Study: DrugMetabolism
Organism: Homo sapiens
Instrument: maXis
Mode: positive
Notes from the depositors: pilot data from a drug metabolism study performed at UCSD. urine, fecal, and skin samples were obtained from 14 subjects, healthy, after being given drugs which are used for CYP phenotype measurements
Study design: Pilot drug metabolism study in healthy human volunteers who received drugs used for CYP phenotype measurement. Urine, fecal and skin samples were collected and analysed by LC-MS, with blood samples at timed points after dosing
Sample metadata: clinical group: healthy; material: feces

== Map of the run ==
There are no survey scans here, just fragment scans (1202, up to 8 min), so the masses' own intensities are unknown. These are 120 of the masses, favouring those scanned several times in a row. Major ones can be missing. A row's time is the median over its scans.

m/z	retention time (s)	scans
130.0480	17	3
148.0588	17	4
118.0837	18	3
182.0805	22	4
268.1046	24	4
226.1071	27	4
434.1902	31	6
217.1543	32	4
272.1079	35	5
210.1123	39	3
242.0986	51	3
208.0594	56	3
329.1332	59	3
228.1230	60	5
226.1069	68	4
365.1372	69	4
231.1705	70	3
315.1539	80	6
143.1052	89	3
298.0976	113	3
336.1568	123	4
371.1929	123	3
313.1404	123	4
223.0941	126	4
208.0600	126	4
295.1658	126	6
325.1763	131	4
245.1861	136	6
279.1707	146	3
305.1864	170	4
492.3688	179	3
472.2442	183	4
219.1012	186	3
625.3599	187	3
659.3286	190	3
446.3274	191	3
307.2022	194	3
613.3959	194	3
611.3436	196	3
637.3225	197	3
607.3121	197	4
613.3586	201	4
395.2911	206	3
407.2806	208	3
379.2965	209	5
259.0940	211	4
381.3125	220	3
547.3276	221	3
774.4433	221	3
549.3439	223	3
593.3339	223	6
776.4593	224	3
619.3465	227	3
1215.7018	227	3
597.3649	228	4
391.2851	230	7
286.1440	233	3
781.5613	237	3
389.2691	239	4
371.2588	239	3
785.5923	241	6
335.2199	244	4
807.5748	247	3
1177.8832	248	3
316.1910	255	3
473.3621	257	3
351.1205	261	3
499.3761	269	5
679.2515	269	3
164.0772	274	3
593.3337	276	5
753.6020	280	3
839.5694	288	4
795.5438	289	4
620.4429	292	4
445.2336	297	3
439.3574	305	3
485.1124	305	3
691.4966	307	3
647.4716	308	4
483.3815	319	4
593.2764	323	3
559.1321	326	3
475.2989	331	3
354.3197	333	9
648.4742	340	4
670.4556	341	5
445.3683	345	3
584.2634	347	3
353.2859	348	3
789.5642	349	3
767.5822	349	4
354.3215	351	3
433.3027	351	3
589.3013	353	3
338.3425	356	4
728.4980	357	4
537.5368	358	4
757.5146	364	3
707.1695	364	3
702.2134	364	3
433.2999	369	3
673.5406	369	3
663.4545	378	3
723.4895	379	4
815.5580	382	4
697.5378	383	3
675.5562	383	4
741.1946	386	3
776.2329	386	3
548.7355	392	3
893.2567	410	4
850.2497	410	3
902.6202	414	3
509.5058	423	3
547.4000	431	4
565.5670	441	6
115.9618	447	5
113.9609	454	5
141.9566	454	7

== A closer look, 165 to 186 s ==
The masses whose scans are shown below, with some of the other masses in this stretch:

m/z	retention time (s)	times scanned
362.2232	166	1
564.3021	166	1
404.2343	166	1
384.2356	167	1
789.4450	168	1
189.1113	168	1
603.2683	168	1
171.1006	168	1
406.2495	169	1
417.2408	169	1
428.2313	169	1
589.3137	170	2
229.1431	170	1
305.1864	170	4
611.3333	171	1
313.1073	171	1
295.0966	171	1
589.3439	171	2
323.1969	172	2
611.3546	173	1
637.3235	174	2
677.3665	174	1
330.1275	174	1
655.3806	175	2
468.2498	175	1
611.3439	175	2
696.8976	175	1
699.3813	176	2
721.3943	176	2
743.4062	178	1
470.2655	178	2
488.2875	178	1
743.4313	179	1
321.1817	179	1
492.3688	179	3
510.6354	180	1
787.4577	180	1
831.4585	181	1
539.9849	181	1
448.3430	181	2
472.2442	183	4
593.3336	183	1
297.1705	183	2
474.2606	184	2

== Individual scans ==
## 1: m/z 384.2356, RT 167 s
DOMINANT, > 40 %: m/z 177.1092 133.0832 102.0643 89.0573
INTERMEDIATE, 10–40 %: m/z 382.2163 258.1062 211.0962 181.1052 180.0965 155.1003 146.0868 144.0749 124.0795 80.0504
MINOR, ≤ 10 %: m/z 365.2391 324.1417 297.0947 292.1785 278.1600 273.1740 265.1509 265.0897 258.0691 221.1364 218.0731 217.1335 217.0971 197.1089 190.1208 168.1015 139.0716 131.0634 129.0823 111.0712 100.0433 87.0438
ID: Composition C18H35NNaO6+; not identified further. Another ion of the same compound would help confirm this.

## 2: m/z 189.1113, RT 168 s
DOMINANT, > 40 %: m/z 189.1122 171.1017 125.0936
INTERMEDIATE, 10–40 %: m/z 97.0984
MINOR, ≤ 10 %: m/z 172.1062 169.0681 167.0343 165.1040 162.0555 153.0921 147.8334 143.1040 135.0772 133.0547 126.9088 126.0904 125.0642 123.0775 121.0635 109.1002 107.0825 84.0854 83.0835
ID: Putatively Azelaic acid (C9H16O4, [M+H]+): C(CCCC(=O)O)CCCC(=O)O Regioisomers cannot be ruled out by MS2. (Fatty Acyls).
Assigned peaks:
- m/z 171.1017 C9H15O3+ (loss of H2O)
- m/z 189.1122 C9H17O4+ (precursor)

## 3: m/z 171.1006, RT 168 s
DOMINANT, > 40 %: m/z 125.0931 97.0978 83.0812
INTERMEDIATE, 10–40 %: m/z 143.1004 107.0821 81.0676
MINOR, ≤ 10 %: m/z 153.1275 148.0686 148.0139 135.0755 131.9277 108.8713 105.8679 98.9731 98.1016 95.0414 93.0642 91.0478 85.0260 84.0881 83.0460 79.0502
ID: Appears at about the same time as scan 2, and the two masses fit one molecule, C9H16O4, as [M+H]+ there and [M+H-H2O]+ here. The ion is then C9H15O3+.

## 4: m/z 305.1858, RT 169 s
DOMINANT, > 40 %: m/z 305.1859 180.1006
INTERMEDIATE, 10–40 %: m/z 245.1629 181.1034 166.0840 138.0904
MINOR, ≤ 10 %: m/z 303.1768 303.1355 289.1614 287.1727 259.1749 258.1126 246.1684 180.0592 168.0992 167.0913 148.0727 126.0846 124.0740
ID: Ion formula probably C17H25N2O3+. This scan alone may not settle the call. (p = 0.73).
Assigned peaks:
- m/z 124.0740 C7H10NO+ (loss of C10H15NO2)
- m/z 138.0904 C8H12NO+ (loss of C9H13NO2)
- m/z 180.1006 C10H14NO2+ (loss of C7H11NO)
- m/z 245.1629 C15H21N2O+ (loss of C2H4O2)
- m/z 305.1859 C17H25N2O3+ (precursor)

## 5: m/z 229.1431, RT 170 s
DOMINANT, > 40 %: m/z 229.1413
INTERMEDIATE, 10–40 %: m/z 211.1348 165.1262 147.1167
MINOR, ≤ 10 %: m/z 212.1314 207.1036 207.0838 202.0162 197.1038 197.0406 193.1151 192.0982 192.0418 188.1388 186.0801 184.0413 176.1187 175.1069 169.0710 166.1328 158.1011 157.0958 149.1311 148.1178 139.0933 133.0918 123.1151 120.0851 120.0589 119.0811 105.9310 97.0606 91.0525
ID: Likely formula C12H20O4 ([M+H]+, ion C12H21O4+).

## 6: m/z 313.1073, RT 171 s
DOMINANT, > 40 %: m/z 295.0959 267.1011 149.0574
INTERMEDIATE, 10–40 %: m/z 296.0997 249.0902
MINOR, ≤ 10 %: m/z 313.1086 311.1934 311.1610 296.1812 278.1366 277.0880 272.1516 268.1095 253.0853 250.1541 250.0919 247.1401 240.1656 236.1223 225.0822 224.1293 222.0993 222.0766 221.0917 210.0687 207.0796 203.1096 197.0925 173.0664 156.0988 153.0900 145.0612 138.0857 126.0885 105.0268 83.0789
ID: Likely formula C18H16O5 ([M+H]+, ion C18H17O5+). This scan alone may not settle the call. (p = 0.74).
Assigned peaks:
- m/z 207.0796 C15H11O+ (loss of C3H6O4)
- m/z 249.0902 C17H13O2+ (loss of CH2O2 + H2O)
- m/z 267.1011 C17H15O3+ (loss of CH2O2)
- m/z 295.0959 C18H15O4+ (loss of H2O)
- m/z 313.1086 C18H17O5+ (precursor)

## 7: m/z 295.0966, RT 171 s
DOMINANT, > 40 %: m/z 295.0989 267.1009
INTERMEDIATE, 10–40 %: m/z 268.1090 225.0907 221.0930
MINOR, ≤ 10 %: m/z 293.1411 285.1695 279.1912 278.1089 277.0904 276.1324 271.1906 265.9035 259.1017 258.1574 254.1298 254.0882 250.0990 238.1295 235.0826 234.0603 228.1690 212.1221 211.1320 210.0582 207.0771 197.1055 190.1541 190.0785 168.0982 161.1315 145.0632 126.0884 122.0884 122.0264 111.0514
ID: Neutral losses: CO to 267.1009. Formula: undetermined. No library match.

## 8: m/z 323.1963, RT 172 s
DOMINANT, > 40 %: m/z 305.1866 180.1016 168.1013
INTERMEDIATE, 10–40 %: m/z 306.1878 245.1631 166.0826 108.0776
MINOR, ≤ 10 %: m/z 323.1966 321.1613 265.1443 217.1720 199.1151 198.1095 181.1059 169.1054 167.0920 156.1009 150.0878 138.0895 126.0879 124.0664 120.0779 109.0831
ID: Ion formula probably C17H27N2O4+. (p = 0.64).
Assigned peaks:
- m/z 156.1009 C8H14NO2+ (loss of C9H13NO2)
- m/z 168.1013 C9H14NO2+ (loss of C8H13NO2)
- m/z 180.1016 C10H14NO2+ (loss of C7H13NO2)
- m/z 245.1631 C15H21N2O+ (loss of C2H6O3)
- m/z 305.1866 C17H25N2O3+ (loss of H2O)
- m/z 323.1966 C17H27N2O4+ (precursor)

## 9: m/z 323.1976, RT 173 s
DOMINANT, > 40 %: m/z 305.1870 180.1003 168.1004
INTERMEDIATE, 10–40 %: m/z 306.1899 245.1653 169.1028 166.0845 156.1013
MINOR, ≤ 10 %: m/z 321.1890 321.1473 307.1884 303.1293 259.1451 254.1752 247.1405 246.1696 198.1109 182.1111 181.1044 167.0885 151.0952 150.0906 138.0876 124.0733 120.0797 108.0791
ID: Ion formula probably C17H27N2O4+. (p = 0.64).
Assigned peaks:
- m/z 108.0791 C7H10N+
- m/z 151.0952 C6H15O4+ (loss of C11H12N2)
- m/z 156.1013 C8H14NO2+ (loss of C9H13NO2)
- m/z 166.0845 C9H12NO2+ (loss of C8H15NO2)
- m/z 168.1004 C9H14NO2+ (loss of C8H13NO2)
- m/z 180.1003 C10H14NO2+ (loss of C7H13NO2)
- m/z 198.1109 C10H16NO3+ (loss of C7H11NO)
- m/z 245.1653 C15H21N2O+ (loss of C2H6O3)

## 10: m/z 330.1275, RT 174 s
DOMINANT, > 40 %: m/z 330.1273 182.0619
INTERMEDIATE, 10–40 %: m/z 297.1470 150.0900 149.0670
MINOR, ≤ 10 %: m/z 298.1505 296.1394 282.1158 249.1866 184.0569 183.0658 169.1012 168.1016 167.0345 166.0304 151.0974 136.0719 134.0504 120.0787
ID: Likely formula C17H19N3O2S ([M+H]+, ion C17H20N3O2S+). (p = 0.78).
Assigned peaks:
- m/z 150.0900 C9H12NO+ (loss of C8H8N2OS)
- m/z 151.0974 C9H13NO+•
- m/z 166.0304 C8H8NOS+ (loss of C9H12N2O)
- m/z 168.1016 C9H14NO2+ (loss of C8H6N2S)
- m/z 182.0619 C9H12NOS+ (loss of C8H8N2O)
- m/z 297.1470 C17H19N3O2+•
- m/z 330.1273 C17H20N3O2S+ (precursor)

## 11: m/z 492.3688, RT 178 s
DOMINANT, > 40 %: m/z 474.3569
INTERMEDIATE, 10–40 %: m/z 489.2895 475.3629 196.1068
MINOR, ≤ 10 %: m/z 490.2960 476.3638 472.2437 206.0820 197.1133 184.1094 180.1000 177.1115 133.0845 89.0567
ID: Ion formula probably C29H50NO5+. (p = 0.82).
Assigned peaks:
- m/z 474.3569 C29H48NO4+ (loss of H2O)

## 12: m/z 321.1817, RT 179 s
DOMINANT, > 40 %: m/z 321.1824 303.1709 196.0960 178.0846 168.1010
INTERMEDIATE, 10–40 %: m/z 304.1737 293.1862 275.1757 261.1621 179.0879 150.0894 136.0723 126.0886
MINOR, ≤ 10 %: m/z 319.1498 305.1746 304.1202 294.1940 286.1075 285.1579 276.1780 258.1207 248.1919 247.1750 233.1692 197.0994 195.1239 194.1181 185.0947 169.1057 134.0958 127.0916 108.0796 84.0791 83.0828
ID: Neutral losses: H2O to 303.1709, CO to 293.1862, CH2O2 to 275.1757. Formula candidates: C17H25N2O4+, score 0.78. The first would be C17H24N2O4 as [M+H]+. Assuming C17H25N2O4+: peaks explained: 303.1709 C17H23N2O3+, 293.1862 C16H25N2O3+, 275.1757 C16H23N2O2+, 196.0960 C10H14NO3+, 194.1181 C11H16NO2+, 178.0846 C10H12NO2+, 168.1010 C9H14NO2+, 108.0796 C7H10N+. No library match.

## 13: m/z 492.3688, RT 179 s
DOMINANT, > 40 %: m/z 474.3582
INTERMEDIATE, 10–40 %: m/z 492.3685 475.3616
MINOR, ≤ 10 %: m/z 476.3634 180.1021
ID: Composition C29H50NO5+; not identified further. (p = 0.93). Class: Steroids and steroid derivatives.
Assigned peaks:
- m/z 474.3582 C29H48NO4+ (loss of H2O)
- m/z 492.3685 C29H50NO5+ (precursor)

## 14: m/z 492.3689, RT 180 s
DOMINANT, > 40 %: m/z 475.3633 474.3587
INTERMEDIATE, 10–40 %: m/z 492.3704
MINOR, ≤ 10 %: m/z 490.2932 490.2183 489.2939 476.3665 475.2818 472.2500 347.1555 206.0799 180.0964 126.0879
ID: Likely formula C29H49NO5 ([M+H]+, ion C29H50NO5+). (p = 0.87). Class: Steroids and steroid derivatives.
Assigned peaks:
- m/z 474.3587 C29H48NO4+ (loss of H2O)
- m/z 492.3704 C29H50NO5+ (precursor)

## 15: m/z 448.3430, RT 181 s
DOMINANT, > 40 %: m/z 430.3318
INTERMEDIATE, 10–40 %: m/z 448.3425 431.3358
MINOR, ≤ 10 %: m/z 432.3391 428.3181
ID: Composition C27H46NO4+; not identified further. (p = 1.00). Class: Steroids and steroid derivatives.
Assigned peaks:
- m/z 430.3318 C27H44NO3+ (loss of H2O)
- m/z 448.3425 C27H46NO4+ (precursor)

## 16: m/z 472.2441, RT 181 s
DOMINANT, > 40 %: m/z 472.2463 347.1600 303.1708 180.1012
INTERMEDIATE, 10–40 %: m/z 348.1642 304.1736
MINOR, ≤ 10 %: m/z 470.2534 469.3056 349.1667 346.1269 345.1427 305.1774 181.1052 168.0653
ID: Formula candidates: C25H34N3O6+, score 0.09. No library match.

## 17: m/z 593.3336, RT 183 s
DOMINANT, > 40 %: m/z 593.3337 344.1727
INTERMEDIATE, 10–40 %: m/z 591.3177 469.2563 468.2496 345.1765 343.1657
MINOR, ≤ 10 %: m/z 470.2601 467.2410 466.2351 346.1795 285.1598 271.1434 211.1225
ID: Likely formula C33H44N4O6 ([M+H]+, ion C33H45N4O6+). (p = 0.88). Class: Tetrapyrroles and derivatives.
Possible structures for C33H44N4O6 [M+H]+ (probability):
- CCC1=C(C)C(=O)NC1CC1=NC(=Cc2[nH]c(CC3NC(=O)C(CC)C3C)c(C)c2CCC(=O)O)C(CCC(=O)O)=C1C (in silico) 0.12
- CCC=C(C)C(Cc1[nH]c(C=C2N=C(CC3NC(=O)C(C)=C3CC)C(C)=C2CCC(=O)O)c(CCC(=O)O)c1C)NC=O 0.04
- not listed 0.84
Assigned peaks:
- m/z 285.1598 C17H21N2O2+
- m/z 344.1727 C22H22N3O+
- m/z 469.2563 C28H37O6+ (loss of C5H8N4)
- m/z 593.3337 C33H45N4O6+ (precursor)

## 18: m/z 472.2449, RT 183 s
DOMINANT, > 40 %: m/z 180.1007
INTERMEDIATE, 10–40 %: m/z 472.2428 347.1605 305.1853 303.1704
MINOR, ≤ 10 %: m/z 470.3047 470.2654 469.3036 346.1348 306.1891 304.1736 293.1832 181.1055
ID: Formula candidates: C25H34N3O6+, score 0.10. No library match.

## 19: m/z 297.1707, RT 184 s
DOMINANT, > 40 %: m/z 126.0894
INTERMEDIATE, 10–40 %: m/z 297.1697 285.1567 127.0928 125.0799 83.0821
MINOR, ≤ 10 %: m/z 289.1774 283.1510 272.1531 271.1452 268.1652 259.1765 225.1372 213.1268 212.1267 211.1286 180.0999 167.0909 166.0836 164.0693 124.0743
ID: Formula candidates: C17H21N4O+, score 0.19. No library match.

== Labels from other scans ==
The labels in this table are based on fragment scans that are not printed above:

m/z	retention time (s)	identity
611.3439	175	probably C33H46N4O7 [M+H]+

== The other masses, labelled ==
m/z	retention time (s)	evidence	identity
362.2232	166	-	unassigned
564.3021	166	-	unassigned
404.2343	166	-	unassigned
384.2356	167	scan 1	probably C18H35NNaO6+
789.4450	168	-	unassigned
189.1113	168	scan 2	putatively Azelaic acid, C9H16O4 [M+H]+
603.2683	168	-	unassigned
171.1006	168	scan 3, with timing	probably [M+H-H2O]+ of the molecule that gives 189.1113 (putatively Azelaic acid)
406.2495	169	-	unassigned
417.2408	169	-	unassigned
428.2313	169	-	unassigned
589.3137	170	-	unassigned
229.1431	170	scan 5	probably C12H20O4 [M+H]+
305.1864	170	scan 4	tentatively C17H25N2O3+
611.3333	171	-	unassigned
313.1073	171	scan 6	probably C18H16O5 [M+H]+
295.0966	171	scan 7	unassigned
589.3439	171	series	probably a PEG-type polymer or detergent, one of a series with steps of C2H4O
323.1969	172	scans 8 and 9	tentatively C17H27N2O4+
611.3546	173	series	probably a PEG-type polymer or detergent, one of a series with steps of C2H4O
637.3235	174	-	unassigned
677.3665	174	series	probably a PEG-type polymer or detergent, one of a series with steps of C2H4O
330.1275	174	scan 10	probably C17H19N3O2S [M+H]+
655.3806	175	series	probably a PEG-type polymer or detergent, one of a series with steps of C2H4O
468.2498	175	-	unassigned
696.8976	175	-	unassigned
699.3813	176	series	probably a PEG-type polymer or detergent, one of a series with steps of C2H4O
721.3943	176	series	probably a PEG-type polymer or detergent, one of a series with steps of C2H4O
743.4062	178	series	probably a PEG-type polymer or detergent, one of a series with steps of C2H4O
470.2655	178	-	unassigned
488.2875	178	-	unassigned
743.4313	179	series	probably a PEG-type polymer or detergent, one of a series with steps of C2H4O
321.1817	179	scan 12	unassigned
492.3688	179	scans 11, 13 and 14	probably C29H49NO5 [M+H]+
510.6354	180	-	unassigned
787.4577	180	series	probably a PEG-type polymer or detergent, one of a series with steps of C2H4O
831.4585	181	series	probably a PEG-type polymer or detergent, one of a series with steps of C2H4O
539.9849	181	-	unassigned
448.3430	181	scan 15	C27H46NO4+
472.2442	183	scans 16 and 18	unassigned
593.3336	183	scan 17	probably C33H44N4O6 [M+H]+
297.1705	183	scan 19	unassigned
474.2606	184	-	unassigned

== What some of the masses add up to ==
- At 168 s, 2 masses probably come from one molecule, putatively Azelaic acid (C9H16O4): 189.1113 [M+H]+ and 171.1006 [M+H-H2O]+.